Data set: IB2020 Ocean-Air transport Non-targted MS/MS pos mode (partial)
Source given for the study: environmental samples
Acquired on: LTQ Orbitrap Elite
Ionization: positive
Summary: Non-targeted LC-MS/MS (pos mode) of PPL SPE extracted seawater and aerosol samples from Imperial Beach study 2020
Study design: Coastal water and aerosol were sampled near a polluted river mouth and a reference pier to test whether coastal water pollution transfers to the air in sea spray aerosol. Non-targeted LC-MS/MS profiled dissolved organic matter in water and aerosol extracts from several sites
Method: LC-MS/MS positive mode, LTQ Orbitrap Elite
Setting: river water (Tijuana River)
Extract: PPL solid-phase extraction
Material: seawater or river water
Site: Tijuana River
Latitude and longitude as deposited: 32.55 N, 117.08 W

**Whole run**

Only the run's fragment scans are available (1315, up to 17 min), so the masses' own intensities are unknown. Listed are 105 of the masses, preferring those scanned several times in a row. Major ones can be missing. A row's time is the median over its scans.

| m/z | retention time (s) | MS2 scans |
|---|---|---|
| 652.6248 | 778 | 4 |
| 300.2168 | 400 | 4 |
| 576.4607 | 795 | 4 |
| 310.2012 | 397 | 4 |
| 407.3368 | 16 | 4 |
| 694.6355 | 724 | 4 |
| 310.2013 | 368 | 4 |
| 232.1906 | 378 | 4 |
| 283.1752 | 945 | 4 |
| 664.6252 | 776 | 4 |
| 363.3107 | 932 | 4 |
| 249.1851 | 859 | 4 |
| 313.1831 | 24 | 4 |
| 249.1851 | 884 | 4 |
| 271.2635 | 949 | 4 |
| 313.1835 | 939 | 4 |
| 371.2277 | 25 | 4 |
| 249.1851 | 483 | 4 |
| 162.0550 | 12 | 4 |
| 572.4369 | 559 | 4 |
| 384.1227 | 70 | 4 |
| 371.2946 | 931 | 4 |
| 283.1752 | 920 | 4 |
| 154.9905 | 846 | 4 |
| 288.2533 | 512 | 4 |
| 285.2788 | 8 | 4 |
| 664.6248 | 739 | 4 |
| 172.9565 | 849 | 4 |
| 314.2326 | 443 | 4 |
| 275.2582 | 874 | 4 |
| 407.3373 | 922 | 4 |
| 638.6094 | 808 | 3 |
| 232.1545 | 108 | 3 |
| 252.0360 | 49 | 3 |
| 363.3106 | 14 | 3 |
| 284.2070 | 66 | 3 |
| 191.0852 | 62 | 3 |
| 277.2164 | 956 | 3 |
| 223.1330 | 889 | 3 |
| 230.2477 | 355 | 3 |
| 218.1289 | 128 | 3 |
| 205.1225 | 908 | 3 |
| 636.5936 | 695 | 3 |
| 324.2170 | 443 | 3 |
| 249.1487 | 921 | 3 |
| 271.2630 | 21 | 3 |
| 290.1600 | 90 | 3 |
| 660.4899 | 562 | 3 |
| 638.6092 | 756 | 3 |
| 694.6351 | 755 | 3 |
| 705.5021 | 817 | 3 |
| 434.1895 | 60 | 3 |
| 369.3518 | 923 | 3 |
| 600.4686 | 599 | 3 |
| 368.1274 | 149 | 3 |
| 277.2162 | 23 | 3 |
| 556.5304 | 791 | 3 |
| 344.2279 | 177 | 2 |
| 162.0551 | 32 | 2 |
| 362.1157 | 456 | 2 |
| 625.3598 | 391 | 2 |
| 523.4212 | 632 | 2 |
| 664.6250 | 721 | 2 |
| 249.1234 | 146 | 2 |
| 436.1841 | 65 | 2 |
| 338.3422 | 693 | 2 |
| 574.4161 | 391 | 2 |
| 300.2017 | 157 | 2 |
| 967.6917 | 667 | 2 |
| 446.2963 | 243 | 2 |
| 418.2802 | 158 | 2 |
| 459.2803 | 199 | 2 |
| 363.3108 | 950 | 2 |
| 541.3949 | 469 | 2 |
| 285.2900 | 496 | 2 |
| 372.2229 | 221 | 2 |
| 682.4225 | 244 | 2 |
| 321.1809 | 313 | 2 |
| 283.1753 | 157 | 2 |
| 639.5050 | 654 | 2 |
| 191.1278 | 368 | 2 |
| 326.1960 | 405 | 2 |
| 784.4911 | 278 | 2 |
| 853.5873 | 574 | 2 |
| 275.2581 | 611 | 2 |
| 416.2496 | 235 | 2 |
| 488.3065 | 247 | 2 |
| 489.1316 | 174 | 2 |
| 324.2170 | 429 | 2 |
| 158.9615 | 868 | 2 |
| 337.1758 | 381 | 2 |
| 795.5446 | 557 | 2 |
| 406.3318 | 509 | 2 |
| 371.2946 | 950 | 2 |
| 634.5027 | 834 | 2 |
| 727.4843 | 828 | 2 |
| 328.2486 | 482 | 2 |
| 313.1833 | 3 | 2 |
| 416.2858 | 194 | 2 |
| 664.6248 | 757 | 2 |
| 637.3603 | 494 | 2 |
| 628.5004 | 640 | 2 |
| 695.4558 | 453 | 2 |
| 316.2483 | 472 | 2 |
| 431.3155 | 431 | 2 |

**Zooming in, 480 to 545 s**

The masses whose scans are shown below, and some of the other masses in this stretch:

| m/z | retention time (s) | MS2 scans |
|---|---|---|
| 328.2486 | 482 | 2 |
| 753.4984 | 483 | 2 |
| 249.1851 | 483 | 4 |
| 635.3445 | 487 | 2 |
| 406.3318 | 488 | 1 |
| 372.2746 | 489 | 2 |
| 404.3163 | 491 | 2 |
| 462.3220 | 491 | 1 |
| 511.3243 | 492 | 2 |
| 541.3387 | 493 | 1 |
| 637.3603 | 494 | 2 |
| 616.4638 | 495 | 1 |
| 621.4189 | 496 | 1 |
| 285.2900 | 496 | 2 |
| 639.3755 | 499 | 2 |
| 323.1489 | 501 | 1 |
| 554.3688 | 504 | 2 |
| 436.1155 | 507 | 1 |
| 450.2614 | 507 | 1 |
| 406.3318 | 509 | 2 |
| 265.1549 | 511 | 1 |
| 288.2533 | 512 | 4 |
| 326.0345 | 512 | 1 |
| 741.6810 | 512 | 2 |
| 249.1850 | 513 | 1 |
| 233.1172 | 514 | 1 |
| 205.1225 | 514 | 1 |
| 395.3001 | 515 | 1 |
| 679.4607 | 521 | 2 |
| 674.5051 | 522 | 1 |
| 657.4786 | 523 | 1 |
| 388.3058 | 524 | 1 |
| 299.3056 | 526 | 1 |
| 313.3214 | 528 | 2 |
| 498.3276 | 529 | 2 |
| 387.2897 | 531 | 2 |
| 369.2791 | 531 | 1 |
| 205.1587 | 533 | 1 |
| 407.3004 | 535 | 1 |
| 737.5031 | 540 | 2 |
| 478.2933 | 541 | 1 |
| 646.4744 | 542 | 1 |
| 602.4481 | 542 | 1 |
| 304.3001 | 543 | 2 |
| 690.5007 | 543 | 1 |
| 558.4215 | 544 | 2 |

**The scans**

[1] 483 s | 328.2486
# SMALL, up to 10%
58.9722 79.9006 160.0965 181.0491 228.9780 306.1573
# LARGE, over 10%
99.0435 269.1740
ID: Ranked ion formulas (unconfirmed): C18H34NO4+, score 0.84. Assuming C18H34NO4+: assigned ions: 269.1740 C15H25O4+, 160.0965 C7H14NO3+, 99.0435 C5H7O2+. Mass differences fit C3H9N to 269.1740.

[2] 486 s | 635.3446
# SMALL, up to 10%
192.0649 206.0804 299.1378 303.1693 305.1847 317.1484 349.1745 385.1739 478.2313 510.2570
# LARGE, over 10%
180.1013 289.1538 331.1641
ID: Likely formula C35H46N4O7 ([M+H]+, ion C35H47N4O7+). Likely class: Tetrapyrroles and derivatives.
Annotated peaks:
- 180.1013 C10H14NO2+
- 289.1538 C16H21N2O3+
- 299.1378 C17H19N2O3+
- 303.1693 C17H23N2O3+
- 331.1641 C18H23N2O4+
- 385.1739 C21H25N2O5+
- 510.2570 C28H36N3O6+

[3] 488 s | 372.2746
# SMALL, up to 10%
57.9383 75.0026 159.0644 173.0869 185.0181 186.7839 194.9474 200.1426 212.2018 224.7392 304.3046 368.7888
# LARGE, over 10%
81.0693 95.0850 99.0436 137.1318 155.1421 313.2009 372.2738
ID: The ion is C20H38NO5+.
Annotated peaks:
- 81.0693 C6H9+
- 95.0850 C7H11+
- 99.0436 C5H7O2+
- 137.1318 C10H17+
- 155.1421 C10H19O+
- 159.0644 C7H11O4+
- 200.1426 C14H18N+
- 372.2738 C20H38NO5+ precursor

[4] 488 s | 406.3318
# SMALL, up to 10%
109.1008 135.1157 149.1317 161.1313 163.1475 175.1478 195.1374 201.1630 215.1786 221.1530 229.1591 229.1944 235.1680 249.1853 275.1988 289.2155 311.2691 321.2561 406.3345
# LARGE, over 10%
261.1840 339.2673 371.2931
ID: The ion is C25H44NO3+.
Annotated peaks:
- 109.1008 C8H13+
- 135.1157 C10H15+
- 149.1317 C11H17+
- 161.1313 C12H17+
- 163.1475 C12H19+
- 175.1478 C13H19+
- 195.1374 C12H19O2+
- 201.1630 C15H21+
- 215.1786 C16H23+
- 221.1530 C14H21O2+
- 229.1944 C17H25+
- 235.1680 C15H23O2+
- 261.1840 C17H25O2+
- 275.1988 C18H27O2+
- 289.2155 C19H29O2+
- 321.2561 C24H33+
- 339.2673 C24H35O+
- 371.2931 C25H39O2+ (H2O + NH3 lost)
- 406.3345 C25H44NO3+ precursor

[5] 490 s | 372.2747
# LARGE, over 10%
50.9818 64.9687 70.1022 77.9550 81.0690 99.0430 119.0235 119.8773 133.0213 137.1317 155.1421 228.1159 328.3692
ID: Best ion formula, uncertain: C20H38NO5+.
Annotated peaks:
- 81.0690 C6H9+
- 99.0430 C5H7O2+
- 137.1317 C10H17+
- 155.1421 C10H19O+

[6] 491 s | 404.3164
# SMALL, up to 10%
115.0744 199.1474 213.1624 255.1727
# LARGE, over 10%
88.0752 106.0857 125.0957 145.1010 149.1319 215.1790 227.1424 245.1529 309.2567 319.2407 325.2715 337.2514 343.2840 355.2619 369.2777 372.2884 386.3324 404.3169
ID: Tentatively COC(=O)CCC(C)C1CCC2C3CCC4CC(N)CCC4(C)C3CC(=O)C12C or a related isomer (C25H41NO3, [M+H]+).
Annotated peaks:
- 88.0752 C4H10NO+
- 106.0857 C4H12NO2+
- 115.0744 C6H11O2+
- 125.0957 C8H13O+
- 145.1010 C11H13+
- 149.1319 C11H17+
- 199.1474 C15H19+
- 213.1624 C16H21+
- 215.1790 C16H23+
- 245.1529 C16H21O2+
- 309.2567 C23H33+
- 319.2407 C24H31+
- 325.2715 C20H37O3+ (C5H5N lost)
- 337.2514 C24H33O+
- 355.2619 C24H35O2+
- 369.2777 C25H37O2+ (H2O + NH3 lost)
- 372.2884 C24H38NO2+ (CH4O lost)
- 404.3169 C25H42NO3+ precursor
Structure candidates, most likely first:
- COC(=O)CCC(C)C1CCC2C3CCC4CC(N)CCC4(C)C3CC(=O)C12C as [M+H]+ (37%)
- COC(=O)CCC(C)C1CCC2C3CCC4CCCCC4(C)C3=CC(=O)C12C as [M+NH4]+ (9%)
- something else (54%)

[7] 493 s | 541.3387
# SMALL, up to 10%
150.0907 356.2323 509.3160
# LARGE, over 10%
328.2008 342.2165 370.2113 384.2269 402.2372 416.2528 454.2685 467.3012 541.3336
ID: Likely formula C30H44N4O5 ([M+H]+, ion C30H45N4O5+).
Annotated peaks:
- 150.0907 C9H12NO+
- 328.2008 C19H26N3O2+
- 342.2165 C20H28N3O2+
- 370.2113 C21H28N3O3+
- 384.2269 C22H30N3O3+
- 402.2372 C22H32N3O4+
- 416.2528 C23H34N3O4+
- 454.2685 C26H36N3O4+ (C4H9NO lost)
- 467.3012 C29H41NO4+•
- 541.3336 C30H45N4O5+ precursor

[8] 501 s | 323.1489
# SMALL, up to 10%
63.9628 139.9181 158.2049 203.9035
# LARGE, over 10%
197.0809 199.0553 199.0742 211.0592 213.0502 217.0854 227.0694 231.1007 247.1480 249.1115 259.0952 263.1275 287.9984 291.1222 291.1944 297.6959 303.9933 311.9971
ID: The ion is C17H23O6+.
Annotated peaks:
- 197.0809 C10H13O4+
- 211.0592 C10H11O5+
- 217.0854 C13H13O3+
- 227.0694 C14H11O3+
- 231.1007 C14H15O3+ (C3H8O3 lost)
- 249.1115 C14H17O4+ (C3H6O2 lost)
- 259.0952 C15H15O4+
- 263.1275 C15H19O4+ (C2H4O2 lost)
- 291.1222 C16H19O5+ (CH4O lost)

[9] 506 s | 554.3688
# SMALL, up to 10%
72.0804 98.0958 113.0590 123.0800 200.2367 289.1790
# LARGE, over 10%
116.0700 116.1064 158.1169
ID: The ion is C30H52NO8+. Likely class: Organooxygen compounds.
Annotated peaks:
- 98.0958 C6H12N+
- 113.0590 C6H9O2+
- 116.0700 C5H10NO2+
- 116.1064 C6H14NO+
- 158.1169 C8H16NO2+
- 200.2367 C13H30N+

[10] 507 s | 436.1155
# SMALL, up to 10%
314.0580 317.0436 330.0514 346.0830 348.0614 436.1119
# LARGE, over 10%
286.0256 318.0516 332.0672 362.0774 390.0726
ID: Likely formula C21H22ClNO7 ([M+H]+, ion C21H23ClNO7+). Likely class: Benzene and substituted derivatives.
Annotated peaks:
- 286.0256 C15H9ClNO3+
- 318.0516 C16H13ClNO4+
- 330.0514 C17H13ClNO4+
- 332.0672 C17H15ClNO4+
- 346.0830 C18H17ClNO4+ (C3H6O3 lost)
- 362.0774 C18H17ClNO5+ (C3H6O2 lost)
- 390.0726 C19H17ClNO6+ (C2H6O lost)
- 436.1119 C21H23ClNO7+ precursor
Structure candidates for C21H22ClNO7 [M+H]+, most likely first:
- CCOC(=O)c1c(COCC(=O)OC)nc(C)c(C(=O)OC)c1-c1ccccc1Cl (in silico) (19%)
- CCOC(=O)c1c(C)nc(COCC(=O)O)c(C(=O)OCC)c1-c1ccccc1Cl (in silico) (3%)
- something else (78%)

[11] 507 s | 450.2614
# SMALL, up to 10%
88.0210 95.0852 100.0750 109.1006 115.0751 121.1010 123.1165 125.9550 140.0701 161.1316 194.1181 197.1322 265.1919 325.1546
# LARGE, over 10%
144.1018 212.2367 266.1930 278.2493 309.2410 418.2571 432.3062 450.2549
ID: Level 3: LPE 16:2 | C21H40NO7P | [M+H]+.
Annotated peaks:
- 95.0852 C7H11+
- 100.0750 C5H10NO+
- 109.1006 C8H13+
- 115.0751 C6H11O2+
- 121.1010 C9H13+
- 123.1165 C9H15+
- 140.0701 C7H10NO2+
- 144.1018 C7H14NO2+
- 161.1316 C12H17+
- 197.1322 C15H17+
- 212.2367 C14H30N+
- 265.1919 C13H30O3P+
- 309.2410 C19H33O3+
- 450.2549 C21H41NO7P+ precursor

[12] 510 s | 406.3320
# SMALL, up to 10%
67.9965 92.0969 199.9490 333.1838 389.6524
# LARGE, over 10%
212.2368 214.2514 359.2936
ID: The ion is C25H44NO3+.
Annotated peaks:
- 212.2368 C14H30N+
- 214.2514 C14H32N+
- 359.2936 C24H39O2+ (CH5NO lost)

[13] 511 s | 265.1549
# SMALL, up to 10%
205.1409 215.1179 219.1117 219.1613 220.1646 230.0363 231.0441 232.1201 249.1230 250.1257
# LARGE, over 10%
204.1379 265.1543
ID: The ion is C14H21N2O3+.
Annotated peaks:
- 204.1379 C13H18NO+ (CH3NO2 lost)
- 215.1179 C13H15N2O+
- 249.1230 C13H17N2O3+ (CH4 lost)
- 265.1543 C14H21N2O3+ precursor

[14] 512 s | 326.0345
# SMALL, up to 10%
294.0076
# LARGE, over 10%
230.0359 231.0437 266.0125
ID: Likely formula C15H13Cl2NO3 ([M+H]+, ion C15H14Cl2NO3+). Likely class: Benzene and substituted derivatives.
Annotated peaks:
- 230.0359 C13H9ClNO+ (C2H5ClO2 lost)
- 231.0437 C13H10ClNO+•
- 266.0125 C13H10Cl2NO+ (C2H4O2 lost)
- 294.0076 C14H10Cl2NO2+ (CH4O lost)
Structure candidates for C15H13Cl2NO3 [M+H]+, most likely first:
- COC(=O)Cc1ccccc1Nc1c(Cl)cc(O)cc1Cl (in silico) (8%)
- methyl 2-[2-(2,6-dichloroanilino)-5-hydroxyphenyl]acetate, COC(=O)Cc1cc(O)ccc1Nc1c(Cl)cccc1Cl (in silico) (4%)
- COC(=O)Cc1ccccc1Nc1c(Cl)ccc(O)c1Cl (in silico) (4%)
- something else (84%)

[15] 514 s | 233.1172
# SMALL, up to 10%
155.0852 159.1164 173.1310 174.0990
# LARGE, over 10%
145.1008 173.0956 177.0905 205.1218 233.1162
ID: The ion is C14H17O3+.
Annotated peaks:
- 145.1008 C11H13+ (C3H4O3 lost)
- 173.0956 C12H13O+ (C2H4O2 lost)
- 177.0905 C11H13O2+ (C3H4O lost)
- 205.1218 C13H17O2+ (CO lost)
- 233.1162 C14H17O3+ precursor

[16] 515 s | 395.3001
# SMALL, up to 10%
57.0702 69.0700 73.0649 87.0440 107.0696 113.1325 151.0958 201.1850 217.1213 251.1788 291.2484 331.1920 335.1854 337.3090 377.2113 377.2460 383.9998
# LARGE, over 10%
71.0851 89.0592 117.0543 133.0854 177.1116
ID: Likely formula C20H42O7 ([M+H]+, ion C20H43O7+). Likely class: Organooxygen compounds.
Annotated peaks:
- 57.0702 C4H9+
- 71.0851 C5H11+
- 73.0649 C4H9O+
- 89.0592 C4H9O2+
- 107.0696 C4H11O3+
- 117.0543 C5H9O3+
- 133.0854 C6H13O3+
- 151.0958 C6H15O4+
- 177.1116 C8H17O4+
Structure candidates for C20H42O7 [M+H]+, most likely first:
- CCCCCCCCOCCOCCOCCOCCOCCOCCO (46%)
- something else (54%)

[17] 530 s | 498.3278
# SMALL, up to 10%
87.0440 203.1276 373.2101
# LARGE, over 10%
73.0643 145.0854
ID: Likely formula C23H44O10 ([M+NH4]+, ion C23H48NO10+). Likely class: Carboxylic acids and derivatives.
Annotated peaks:
- 73.0643 C4H9O+
- 145.0854 C7H13O3+

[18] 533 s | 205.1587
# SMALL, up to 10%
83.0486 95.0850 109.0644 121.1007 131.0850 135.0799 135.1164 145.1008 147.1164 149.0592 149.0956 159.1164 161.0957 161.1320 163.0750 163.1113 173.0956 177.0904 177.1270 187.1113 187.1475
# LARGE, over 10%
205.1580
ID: The ion is C14H21O+.
Annotated peaks:
- 83.0486 C5H7O+
- 95.0850 C7H11+
- 109.0644 C7H9O+ (C7H12 lost)
- 121.1007 C9H13+ (C5H8O lost)
- 131.0850 C10H11+ (C4H10O lost)
- 135.0799 C9H11O+ (C5H10 lost)
- 135.1164 C10H15+ (C4H6O lost)
- 145.1008 C11H13+ (C3H8O lost)
- 147.1164 C11H15+ (C3H6O lost)
- 149.0956 C10H13O+ (C4H8 lost)
- 159.1164 C12H15+ (C2H6O lost)
- 161.0957 C11H13O+ (C3H8 lost)
- 161.1320 C12H17+ (C2H4O lost)
- 163.1113 C11H15O+ (C3H6 lost)
- 177.1270 C12H17O+ (C2H4 lost)
- 187.1475 C14H19+ (H2O lost)
- 205.1580 C14H21O+ precursor

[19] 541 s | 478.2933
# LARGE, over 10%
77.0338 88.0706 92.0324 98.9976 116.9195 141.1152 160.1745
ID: The ion is C23H45NO7P+. A better scan would help confirm this.

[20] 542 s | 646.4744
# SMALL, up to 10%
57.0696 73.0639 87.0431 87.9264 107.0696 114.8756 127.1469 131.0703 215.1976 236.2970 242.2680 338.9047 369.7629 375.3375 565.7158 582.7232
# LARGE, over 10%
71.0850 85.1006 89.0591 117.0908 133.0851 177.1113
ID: Likely formula C31H64O12 ([M+NH4]+, ion C31H68NO12+).
Annotated peaks:
- 57.0696 C4H9+
- 71.0850 C5H11+
- 73.0639 C4H9O+
- 85.1006 C6H13+
- 87.0431 C4H7O2+
- 89.0591 C4H9O2+
- 107.0696 C4H11O3+
- 117.0908 C6H13O2+
- 127.1469 C9H19+
- 133.0851 C6H13O3+
- 177.1113 C8H17O4+
Structure candidates for C31H64O12 [M+NH4]+, most likely first:
- CCCCCCCCCOCCOCCOCCOCCOCCOCCOCCOCCOCCOCCOCCO (45%)
- something else (55%)

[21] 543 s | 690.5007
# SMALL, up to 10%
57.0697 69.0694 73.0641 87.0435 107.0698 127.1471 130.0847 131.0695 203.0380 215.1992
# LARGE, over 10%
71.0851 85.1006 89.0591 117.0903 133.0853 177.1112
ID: [M+NH4]+ of C33H68O13; best candidate, uncertain: CCCCCCCCCOCCOCCOCCOCCOCCOCCOCCOCCOCCOCCOCCOCCO. Likely class: Organooxygen compounds.
Annotated peaks:
- 57.0697 C4H9+
- 71.0851 C5H11+
- 73.0641 C4H9O+
- 85.1006 C6H13+
- 87.0435 C4H7O2+
- 89.0591 C4H9O2+
- 107.0698 C4H11O3+
- 117.0903 C6H13O2+
- 127.1471 C9H19+
- 133.0853 C6H13O3+
- 177.1112 C8H17O4+
- 215.1992 C13H27O2+
Structure candidates for C33H68O13 [M+NH4]+, most likely first:
- CCCCCCCCCOCCOCCOCCOCCOCCOCCOCCOCCOCCOCCOCCOCCO (52%)
- something else (48%)

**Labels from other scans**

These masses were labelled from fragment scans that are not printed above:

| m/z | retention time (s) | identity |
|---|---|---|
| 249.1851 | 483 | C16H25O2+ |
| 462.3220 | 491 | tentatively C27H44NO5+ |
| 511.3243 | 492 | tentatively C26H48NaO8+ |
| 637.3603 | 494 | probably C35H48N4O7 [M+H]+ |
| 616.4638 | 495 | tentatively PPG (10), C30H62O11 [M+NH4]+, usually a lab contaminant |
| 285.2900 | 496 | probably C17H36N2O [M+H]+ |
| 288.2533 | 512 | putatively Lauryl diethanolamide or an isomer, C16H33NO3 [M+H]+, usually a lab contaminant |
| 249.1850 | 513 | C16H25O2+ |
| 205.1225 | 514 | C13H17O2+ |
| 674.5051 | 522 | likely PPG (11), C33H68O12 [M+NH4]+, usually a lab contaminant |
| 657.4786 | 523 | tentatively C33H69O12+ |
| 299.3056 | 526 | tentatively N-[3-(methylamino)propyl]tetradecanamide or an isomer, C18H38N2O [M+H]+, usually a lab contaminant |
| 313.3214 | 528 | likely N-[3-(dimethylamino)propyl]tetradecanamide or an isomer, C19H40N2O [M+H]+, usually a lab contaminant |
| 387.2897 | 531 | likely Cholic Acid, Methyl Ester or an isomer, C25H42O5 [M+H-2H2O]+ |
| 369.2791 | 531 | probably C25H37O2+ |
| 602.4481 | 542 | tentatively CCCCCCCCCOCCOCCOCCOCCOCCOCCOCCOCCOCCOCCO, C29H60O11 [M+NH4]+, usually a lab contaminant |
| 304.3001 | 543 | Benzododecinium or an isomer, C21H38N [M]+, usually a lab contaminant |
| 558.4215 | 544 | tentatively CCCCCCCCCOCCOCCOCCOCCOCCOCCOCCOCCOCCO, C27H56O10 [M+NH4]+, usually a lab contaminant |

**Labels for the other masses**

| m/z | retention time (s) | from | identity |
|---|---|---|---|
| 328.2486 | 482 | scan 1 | not assigned |
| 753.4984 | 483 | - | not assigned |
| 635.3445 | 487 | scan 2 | probably C35H46N4O7 [M+H]+ |
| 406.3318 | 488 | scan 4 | C25H44NO3+ |
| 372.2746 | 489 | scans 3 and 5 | C20H38NO5+ |
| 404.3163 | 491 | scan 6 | tentatively COC(=O)CCC(C)C1CCC2C3CCC4CC(N)CCC4(C)C3CC(=O)C12C or an isomer, C25H41NO3 [M+H]+ |
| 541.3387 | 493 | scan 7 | probably C30H44N4O5 [M+H]+ |
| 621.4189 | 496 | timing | probably [M+Na]+ of the molecule that gives 616.4638 (tentatively PPG (10)), usually a lab contaminant |
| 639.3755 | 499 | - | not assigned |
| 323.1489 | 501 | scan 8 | C17H23O6+ |
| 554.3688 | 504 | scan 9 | C30H52NO8+ |
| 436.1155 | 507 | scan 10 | probably C21H22ClNO7 [M+H]+ |
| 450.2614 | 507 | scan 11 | LPE 16:2, C21H40NO7P [M+H]+ |
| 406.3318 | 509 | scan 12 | C25H44NO3+ |
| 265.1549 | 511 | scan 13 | C14H21N2O3+ |
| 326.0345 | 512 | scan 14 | probably C15H13Cl2NO3 [M+H]+ |
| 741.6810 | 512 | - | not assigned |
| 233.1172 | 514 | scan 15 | C14H17O3+ |
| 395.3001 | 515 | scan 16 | probably C20H42O7 [M+H]+ |
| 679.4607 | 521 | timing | probably [M+Na]+ of the molecule that gives 674.5051 (likely PPG (11)), usually a lab contaminant |
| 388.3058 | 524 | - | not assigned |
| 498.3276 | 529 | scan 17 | probably C23H44O10 [M+NH4]+ |
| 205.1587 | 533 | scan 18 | C14H21O+ |
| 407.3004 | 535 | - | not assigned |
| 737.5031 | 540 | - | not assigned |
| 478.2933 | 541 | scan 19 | probably C23H45NO7P+ |
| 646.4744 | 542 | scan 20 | probably C31H64O12 [M+NH4]+ |
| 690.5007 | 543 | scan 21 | tentatively CCCCCCCCCOCCOCCOCCOCCOCCOCCOCCOCCOCCOCCOCCOCCO, C33H68O13 [M+NH4]+, usually a lab contaminant |

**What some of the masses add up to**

- At 495 s, 2 masses probably come from one molecule, tentatively PPG (10) (C30H62O11), usually a lab contaminant: 616.4638 [M+NH4]+ and 621.4189 [M+Na]+.
- At 522 s, 2 masses probably come from one molecule, likely PPG (11) (C33H68O12), usually a lab contaminant: 674.5051 [M+NH4]+ and 679.4607 [M+Na]+.